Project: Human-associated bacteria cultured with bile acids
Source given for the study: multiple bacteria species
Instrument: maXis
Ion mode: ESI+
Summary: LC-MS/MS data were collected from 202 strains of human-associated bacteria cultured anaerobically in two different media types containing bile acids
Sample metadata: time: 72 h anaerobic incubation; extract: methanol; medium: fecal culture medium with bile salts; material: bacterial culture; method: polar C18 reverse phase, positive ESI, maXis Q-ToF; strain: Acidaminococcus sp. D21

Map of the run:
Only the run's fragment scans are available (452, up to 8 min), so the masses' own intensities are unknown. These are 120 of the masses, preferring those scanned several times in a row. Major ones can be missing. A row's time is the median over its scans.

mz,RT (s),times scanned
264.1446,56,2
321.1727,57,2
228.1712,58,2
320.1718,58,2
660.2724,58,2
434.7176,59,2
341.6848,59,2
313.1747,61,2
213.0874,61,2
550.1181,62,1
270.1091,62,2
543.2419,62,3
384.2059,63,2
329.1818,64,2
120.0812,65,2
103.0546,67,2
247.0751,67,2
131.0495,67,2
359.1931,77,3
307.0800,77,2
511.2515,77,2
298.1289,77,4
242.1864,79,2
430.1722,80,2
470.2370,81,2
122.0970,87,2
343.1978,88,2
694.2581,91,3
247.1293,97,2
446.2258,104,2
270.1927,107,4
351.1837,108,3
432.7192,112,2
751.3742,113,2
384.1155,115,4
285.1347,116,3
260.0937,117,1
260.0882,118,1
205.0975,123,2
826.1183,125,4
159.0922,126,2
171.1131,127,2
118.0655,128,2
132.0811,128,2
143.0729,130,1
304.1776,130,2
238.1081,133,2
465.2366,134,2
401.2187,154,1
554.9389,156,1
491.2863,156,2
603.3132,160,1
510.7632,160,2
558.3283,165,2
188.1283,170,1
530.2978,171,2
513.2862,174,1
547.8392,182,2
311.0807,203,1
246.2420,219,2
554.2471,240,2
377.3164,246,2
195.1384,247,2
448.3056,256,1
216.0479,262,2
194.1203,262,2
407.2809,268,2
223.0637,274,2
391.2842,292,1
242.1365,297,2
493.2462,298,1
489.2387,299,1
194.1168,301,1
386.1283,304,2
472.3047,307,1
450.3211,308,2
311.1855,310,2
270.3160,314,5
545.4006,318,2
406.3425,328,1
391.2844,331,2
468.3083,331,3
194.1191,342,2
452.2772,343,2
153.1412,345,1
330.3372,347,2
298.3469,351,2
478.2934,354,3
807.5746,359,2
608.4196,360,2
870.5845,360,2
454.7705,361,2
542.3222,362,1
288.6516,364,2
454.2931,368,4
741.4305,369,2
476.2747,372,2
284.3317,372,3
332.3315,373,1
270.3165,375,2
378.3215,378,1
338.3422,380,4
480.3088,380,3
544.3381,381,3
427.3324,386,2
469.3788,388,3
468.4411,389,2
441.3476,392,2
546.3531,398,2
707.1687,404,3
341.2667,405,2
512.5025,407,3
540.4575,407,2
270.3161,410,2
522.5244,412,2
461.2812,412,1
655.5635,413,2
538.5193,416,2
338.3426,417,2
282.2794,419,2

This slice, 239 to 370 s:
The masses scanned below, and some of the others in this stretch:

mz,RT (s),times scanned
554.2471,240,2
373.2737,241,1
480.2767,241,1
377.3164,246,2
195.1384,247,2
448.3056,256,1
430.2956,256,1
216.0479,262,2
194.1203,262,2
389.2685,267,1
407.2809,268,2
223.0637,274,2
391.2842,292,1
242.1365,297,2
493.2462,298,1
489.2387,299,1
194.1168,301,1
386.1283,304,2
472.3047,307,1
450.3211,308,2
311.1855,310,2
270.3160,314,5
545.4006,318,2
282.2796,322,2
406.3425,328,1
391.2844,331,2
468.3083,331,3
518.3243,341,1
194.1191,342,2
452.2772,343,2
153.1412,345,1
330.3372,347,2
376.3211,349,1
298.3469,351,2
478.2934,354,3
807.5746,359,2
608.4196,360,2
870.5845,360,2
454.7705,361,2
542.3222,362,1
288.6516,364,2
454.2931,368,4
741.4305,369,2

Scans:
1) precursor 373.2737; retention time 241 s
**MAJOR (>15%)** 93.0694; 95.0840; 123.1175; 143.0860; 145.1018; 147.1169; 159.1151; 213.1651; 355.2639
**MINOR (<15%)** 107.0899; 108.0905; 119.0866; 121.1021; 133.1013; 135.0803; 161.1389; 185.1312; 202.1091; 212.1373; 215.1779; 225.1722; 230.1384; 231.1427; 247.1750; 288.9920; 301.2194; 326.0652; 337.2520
The ion is C24H37O3+. Confidence 1.00. Class: Steroids and steroid derivatives.
Peak formulas, by exact mass: 93.0694 C7H9+ | 119.0866 C9H11+ | 121.1021 C9H13+ | 123.1175 C9H15+ | 133.1013 C10H13+ | 135.0803 C9H11O+ | 143.0860 C11H11+ | 145.1018 C11H13+ | 147.1169 C11H15+ | 213.1651 C16H21+ | 337.2520 C24H33O+ (2 H2O lost) | 355.2639 C24H35O2+ (H2O lost)

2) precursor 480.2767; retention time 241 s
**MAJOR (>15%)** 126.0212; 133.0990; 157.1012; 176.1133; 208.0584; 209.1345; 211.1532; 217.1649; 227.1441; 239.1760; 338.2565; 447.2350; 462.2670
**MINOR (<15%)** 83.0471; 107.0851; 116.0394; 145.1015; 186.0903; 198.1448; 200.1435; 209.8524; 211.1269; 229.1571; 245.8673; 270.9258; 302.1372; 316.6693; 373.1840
Best ion formula, uncertain: C26H42NO5S+.

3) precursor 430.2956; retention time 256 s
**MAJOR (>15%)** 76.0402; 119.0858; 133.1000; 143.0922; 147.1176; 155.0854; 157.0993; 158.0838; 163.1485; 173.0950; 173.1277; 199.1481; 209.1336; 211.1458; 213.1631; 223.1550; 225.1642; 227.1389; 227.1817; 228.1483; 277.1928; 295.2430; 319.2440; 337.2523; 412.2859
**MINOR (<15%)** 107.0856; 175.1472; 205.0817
The ion is C26H40NO4+. Confidence 0.99.
Peak formulas, by exact mass: 76.0402 C2H6NO2+ | 107.0856 C8H11+ | 119.0858 C9H11+ | 147.1176 C11H15+ | 155.0854 C12H11+ | 163.1485 C12H19+ | 199.1481 C15H19+ | 209.1336 C16H17+ | 213.1631 C16H21+ | 225.1642 C17H21+ | 295.2430 C22H31+ | 319.2440 C24H31+ | 337.2523 C24H33O+ (C2H7NO3 lost) | 412.2859 C26H38NO3+ (H2O lost)

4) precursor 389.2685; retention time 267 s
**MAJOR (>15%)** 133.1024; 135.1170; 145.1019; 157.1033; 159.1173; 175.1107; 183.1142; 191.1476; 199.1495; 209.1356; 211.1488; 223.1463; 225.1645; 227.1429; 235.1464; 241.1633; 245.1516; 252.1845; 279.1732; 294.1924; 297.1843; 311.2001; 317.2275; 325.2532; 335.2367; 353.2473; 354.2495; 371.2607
The ion is C24H37O4+. Confidence 1.00. Class: Steroids and steroid derivatives.
Peak formulas, by exact mass: 133.1024 C10H13+ | 135.1170 C10H15+ | 145.1019 C11H13+ | 159.1173 C12H15+ | 199.1495 C15H19+ | 211.1488 C16H19+ | 225.1645 C17H21+ | 227.1429 C16H19O+ | 311.2001 C21H27O2+ | 317.2275 C24H29+ | 325.2532 C23H33O+ (CH2O2 + H2O lost) | 335.2367 C24H31O+ (3 H2O lost) | 353.2473 C24H33O2+ (2 H2O lost) | 371.2607 C24H35O3+ (H2O lost)

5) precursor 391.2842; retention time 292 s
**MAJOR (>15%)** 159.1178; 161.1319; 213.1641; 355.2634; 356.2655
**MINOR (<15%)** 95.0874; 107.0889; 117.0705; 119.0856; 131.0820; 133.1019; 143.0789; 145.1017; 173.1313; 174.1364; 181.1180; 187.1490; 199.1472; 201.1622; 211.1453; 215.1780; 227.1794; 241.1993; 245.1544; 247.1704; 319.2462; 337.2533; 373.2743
Likely formula C24H40O5 ([M+H-H2O]+, ion C24H39O4+). Confidence 0.95. Class: Steroids and steroid derivatives.
Peak formulas, by exact mass: 117.0705 C9H9+ | 119.0856 C9H11+ | 133.1019 C10H13+ | 145.1017 C11H13+ | 159.1178 C12H15+ | 161.1319 C12H17+ | 187.1490 C14H19+ | 213.1641 C16H21+ | 227.1794 C17H23+ | 245.1544 C16H21O2+ | 247.1704 C16H23O2+ | 337.2533 C24H33O+ (3 H2O lost) | 355.2634 C24H35O2+ (2 H2O lost) | 373.2743 C24H37O3+ (H2O lost)
Ranked candidates: 3alpha,12alpha-Dihydroxy-5beta-chol-8-en-24-oic Acid, CC(CCC(=O)O)C1CCC2C3=C(CC(O)C21C)C1(C)CCC(O)CC1CC3 as [M+H]+ (0.16) | cholic acid, CC(CCC(=O)O)C1CCC2C3C(O)CC4CC(O)CCC4(C)C3CC(O)C12C as [M+H-H2O]+ (0.10) | avicholic acid, CC(CCC(=O)O)C1C(O)CC2C3C(O)CC4CC(O)CCC4(C)C3CCC21C as [M+H-H2O]+ (0.03) | other (0.71)

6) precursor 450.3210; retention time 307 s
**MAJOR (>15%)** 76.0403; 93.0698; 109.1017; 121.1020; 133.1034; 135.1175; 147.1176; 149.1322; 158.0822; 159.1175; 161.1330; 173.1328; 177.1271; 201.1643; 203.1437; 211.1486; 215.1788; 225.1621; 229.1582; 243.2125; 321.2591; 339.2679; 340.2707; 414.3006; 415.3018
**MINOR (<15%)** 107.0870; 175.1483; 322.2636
Glycoursodeoxycholic acid, CC(CCC(=O)NCC(=O)O)C1CCC2C3C(O)CC4CC(O)CCC4(C)C3CCC12C or a close isomer (C26H43NO5, [M+H]+). Confidence 0.92. Class: Steroids and steroid derivatives.
Peak formulas, by exact mass: 76.0403 C2H6NO2+ | 93.0698 C7H9+ | 109.1017 C8H13+ | 121.1020 C9H13+ | 135.1175 C10H15+ | 147.1176 C11H15+ | 149.1322 C11H17+ | 158.0822 C7H12NO3+ | 159.1175 C12H15+ | 161.1330 C12H17+ | 173.1328 C13H17+ | 175.1483 C13H19+ | 177.1271 C12H17O+ | 201.1643 C15H21+ | 203.1437 C14H19O+ | 211.1486 C16H19+ | 215.1788 C16H23+ | 229.1582 C16H21O+ | 243.2125 C18H27+ | 321.2591 C24H33+ | 339.2679 C24H35O+ | 414.3006 C26H40NO3+ (2 H2O lost)

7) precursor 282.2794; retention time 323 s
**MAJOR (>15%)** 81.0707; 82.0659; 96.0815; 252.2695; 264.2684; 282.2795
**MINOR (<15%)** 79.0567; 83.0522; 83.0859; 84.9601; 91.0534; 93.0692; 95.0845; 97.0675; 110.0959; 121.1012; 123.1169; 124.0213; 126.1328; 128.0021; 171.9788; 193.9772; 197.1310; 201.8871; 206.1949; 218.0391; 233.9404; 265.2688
The ion is C18H36NO+. Confidence 1.00.
Peak formulas, by exact mass: 81.0707 C6H9+ | 82.0659 C5H8N+ | 83.0859 C6H11+ | 93.0692 C7H9+ | 96.0815 C6H10N+ | 110.0959 C7H12N+ | 121.1012 C9H13+ | 123.1169 C9H15+ | 252.2695 C17H34N+ (CH2O lost) | 264.2684 C18H34N+ (H2O lost) | 282.2795 C18H36NO+ precursor

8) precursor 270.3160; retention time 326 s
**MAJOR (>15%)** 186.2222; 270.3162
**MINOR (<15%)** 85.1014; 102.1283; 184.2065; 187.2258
The ion is C18H40N+. Confidence 1.00. Class: Organonitrogen compounds.
Peak formulas, by exact mass: 85.1014 C6H13+ | 102.1283 C6H16N+ | 184.2065 C12H26N+ (C6H14 lost) | 186.2222 C12H28N+ (C6H12 lost) | 270.3162 C18H40N+ precursor

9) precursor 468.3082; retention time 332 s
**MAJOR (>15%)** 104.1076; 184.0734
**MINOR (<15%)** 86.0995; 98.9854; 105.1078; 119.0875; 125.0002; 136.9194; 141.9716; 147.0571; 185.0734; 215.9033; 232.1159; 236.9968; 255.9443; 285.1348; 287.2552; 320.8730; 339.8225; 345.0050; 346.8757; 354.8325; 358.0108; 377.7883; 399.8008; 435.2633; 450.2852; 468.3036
Lipid: LPC 14:0 (C22H46NO7P, [M+H]+). The spectrum gives chain length, not branching or attachment site.
Peak formulas, by exact mass: 98.9854 H4O4P+ | 104.1076 C5H14NO+ | 125.0002 C2H6O4P+ | 184.0734 C5H15NO4P+

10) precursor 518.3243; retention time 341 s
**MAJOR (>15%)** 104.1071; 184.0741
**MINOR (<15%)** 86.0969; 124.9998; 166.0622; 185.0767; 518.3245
LPC 18:3, C26H48NO7P, [M+H]+; lysophosphatidylcholine by its class-specific fragments.
Peak formulas, by exact mass: 86.0969 C5H12N+ | 104.1071 C5H14NO+ | 124.9998 C2H6O4P+ | 166.0622 C5H13NO3P+ | 184.0741 C5H15NO4P+ | 518.3245 C26H49NO7P+ precursor

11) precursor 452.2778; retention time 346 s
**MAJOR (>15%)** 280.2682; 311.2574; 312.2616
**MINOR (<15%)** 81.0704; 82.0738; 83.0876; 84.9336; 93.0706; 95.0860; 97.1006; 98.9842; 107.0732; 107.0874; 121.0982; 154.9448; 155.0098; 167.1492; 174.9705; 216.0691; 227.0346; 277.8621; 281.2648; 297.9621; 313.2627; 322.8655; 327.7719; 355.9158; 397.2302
Fragments are those of a lysophosphatidylethanolamine. Mass fits LPE 16:1, C21H42NO7P, as [M+H]+. The chain is known only by its carbons and double bonds.
Peak formulas, by exact mass: 81.0704 C6H9+ | 93.0706 C7H9+ | 95.0860 C7H11+ | 97.1006 C7H13+ | 98.9842 H4O4P+ | 311.2574 C19H35O3+

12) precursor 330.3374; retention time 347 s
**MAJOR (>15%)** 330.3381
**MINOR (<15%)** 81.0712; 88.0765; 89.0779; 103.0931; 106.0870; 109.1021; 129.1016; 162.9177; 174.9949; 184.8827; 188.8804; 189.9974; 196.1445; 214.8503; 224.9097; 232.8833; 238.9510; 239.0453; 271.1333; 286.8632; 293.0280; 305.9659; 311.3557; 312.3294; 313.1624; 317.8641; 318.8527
The ion is C20H44NO2+.

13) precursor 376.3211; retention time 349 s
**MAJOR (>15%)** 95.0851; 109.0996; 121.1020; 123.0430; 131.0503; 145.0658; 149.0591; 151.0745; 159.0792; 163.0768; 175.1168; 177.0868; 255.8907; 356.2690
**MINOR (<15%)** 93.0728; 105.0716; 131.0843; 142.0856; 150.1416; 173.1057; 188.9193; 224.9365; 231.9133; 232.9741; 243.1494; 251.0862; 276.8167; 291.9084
The ion is C24H42NO2+.

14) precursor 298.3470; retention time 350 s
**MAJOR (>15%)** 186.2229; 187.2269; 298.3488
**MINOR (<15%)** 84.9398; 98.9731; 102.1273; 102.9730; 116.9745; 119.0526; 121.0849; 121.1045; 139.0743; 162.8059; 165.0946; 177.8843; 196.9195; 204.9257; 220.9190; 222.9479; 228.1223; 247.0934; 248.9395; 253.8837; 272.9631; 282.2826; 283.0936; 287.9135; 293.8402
The ion is C20H44N+.

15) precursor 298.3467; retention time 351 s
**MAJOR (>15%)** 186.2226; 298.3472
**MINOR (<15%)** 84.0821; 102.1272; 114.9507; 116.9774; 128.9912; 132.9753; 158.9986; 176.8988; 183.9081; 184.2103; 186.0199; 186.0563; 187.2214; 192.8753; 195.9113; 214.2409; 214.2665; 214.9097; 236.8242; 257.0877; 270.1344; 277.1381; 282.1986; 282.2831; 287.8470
The ion is C20H44N+. Confidence 0.92. Class: Organonitrogen compounds.
Peak formulas, by exact mass: 102.1272 C6H16N+ | 186.2226 C12H28N+ | 298.3472 C20H44N+ precursor

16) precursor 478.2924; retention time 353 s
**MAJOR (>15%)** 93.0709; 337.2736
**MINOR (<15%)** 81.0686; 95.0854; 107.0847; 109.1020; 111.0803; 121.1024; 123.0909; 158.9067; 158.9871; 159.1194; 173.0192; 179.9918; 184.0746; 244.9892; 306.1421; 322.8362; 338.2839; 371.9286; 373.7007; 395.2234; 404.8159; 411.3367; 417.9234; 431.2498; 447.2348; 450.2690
[M+H]+ of LPE 18:2, C23H44NO7P (rule-based lipid annotation).
Peak formulas, by exact mass: 93.0709 C7H9+ | 95.0854 C7H11+ | 109.1020 C8H13+ | 111.0803 C7H11O+ | 121.1024 C9H13+ | 337.2736 C21H37O3+ | 338.2839 C17H41NO3P+

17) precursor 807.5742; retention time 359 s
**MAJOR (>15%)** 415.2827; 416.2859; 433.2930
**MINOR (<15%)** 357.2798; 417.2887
The ion is C48H80NaO8+. Confidence 0.97. Class: Steroids and steroid derivatives.
Peak formulas, by exact mass: 357.2798 C24H37O2+ | 415.2827 C24H40NaO4+ | 433.2930 C24H42NaO5+

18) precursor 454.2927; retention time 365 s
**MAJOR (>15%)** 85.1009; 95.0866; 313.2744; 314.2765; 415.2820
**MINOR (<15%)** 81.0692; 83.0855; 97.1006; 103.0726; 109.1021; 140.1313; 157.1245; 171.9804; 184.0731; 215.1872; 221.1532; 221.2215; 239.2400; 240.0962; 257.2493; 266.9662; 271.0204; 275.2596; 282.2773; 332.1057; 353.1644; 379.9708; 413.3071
The ion is C21H45NO7P+. Confidence 0.99. Class: Glycerophospholipids.
Peak formulas, by exact mass: 81.0692 C6H9+ | 83.0855 C6H11+ | 85.1009 C6H13+ | 95.0866 C7H11+ | 97.1006 C7H13+ | 109.1021 C8H13+ | 184.0731 C5H15NO4P+ | 221.1532 C14H21O2+ | 257.2493 C16H33O2+ | 275.2596 C16H35O3+ | 313.2744 C19H37O3+ | 415.2820 C19H44O7P+ (C2HN lost)

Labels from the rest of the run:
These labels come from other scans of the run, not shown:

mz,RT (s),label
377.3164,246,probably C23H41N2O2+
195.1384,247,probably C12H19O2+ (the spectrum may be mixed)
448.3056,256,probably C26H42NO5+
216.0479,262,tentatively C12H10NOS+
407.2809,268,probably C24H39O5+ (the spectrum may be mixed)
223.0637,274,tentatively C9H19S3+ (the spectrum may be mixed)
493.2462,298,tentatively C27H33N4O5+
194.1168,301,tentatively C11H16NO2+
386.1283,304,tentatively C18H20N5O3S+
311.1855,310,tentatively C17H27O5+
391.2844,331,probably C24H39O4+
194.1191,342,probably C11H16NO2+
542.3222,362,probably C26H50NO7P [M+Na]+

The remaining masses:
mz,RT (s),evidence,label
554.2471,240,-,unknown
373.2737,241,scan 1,C24H37O3+
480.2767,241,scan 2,tentatively C26H42NO5S+
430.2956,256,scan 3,C26H40NO4+
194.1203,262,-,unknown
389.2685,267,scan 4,C24H37O4+
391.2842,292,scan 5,probably C24H40O5 [M+H-H2O]+
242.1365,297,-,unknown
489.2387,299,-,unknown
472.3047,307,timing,probably [M+Na]+ of the molecule that gives 450.3211 (Glycoursodeoxycholic acid or an isomer)
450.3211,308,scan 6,"Glycoursodeoxycholic acid or an isomer, C26H43NO5 [M+H]+"
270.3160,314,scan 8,C18H40N+
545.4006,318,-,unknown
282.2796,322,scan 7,C18H36NO+
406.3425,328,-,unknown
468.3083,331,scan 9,"LPC 14:0, C22H46NO7P [M+H]+"
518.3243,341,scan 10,"LPC 18:3, C26H48NO7P [M+H]+"
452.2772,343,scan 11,"LPE 16:1, C21H42NO7P [M+H]+"
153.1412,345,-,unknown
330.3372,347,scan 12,probably C20H44NO2+
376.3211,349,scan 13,probably C24H42NO2+
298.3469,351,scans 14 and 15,probably C20H44N+
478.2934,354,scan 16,"LPE 18:2, C23H44NO7P [M+H]+"
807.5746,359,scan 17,C48H80NaO8+
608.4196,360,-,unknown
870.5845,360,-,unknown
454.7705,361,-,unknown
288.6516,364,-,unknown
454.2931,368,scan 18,C21H45NO7P+
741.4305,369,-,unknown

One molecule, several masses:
- At 308 s, 2 masses probably come from one molecule, Glycoursodeoxycholic acid or an isomer (C26H43NO5): 450.3211 [M+H]+ and 472.3047 [M+Na]+.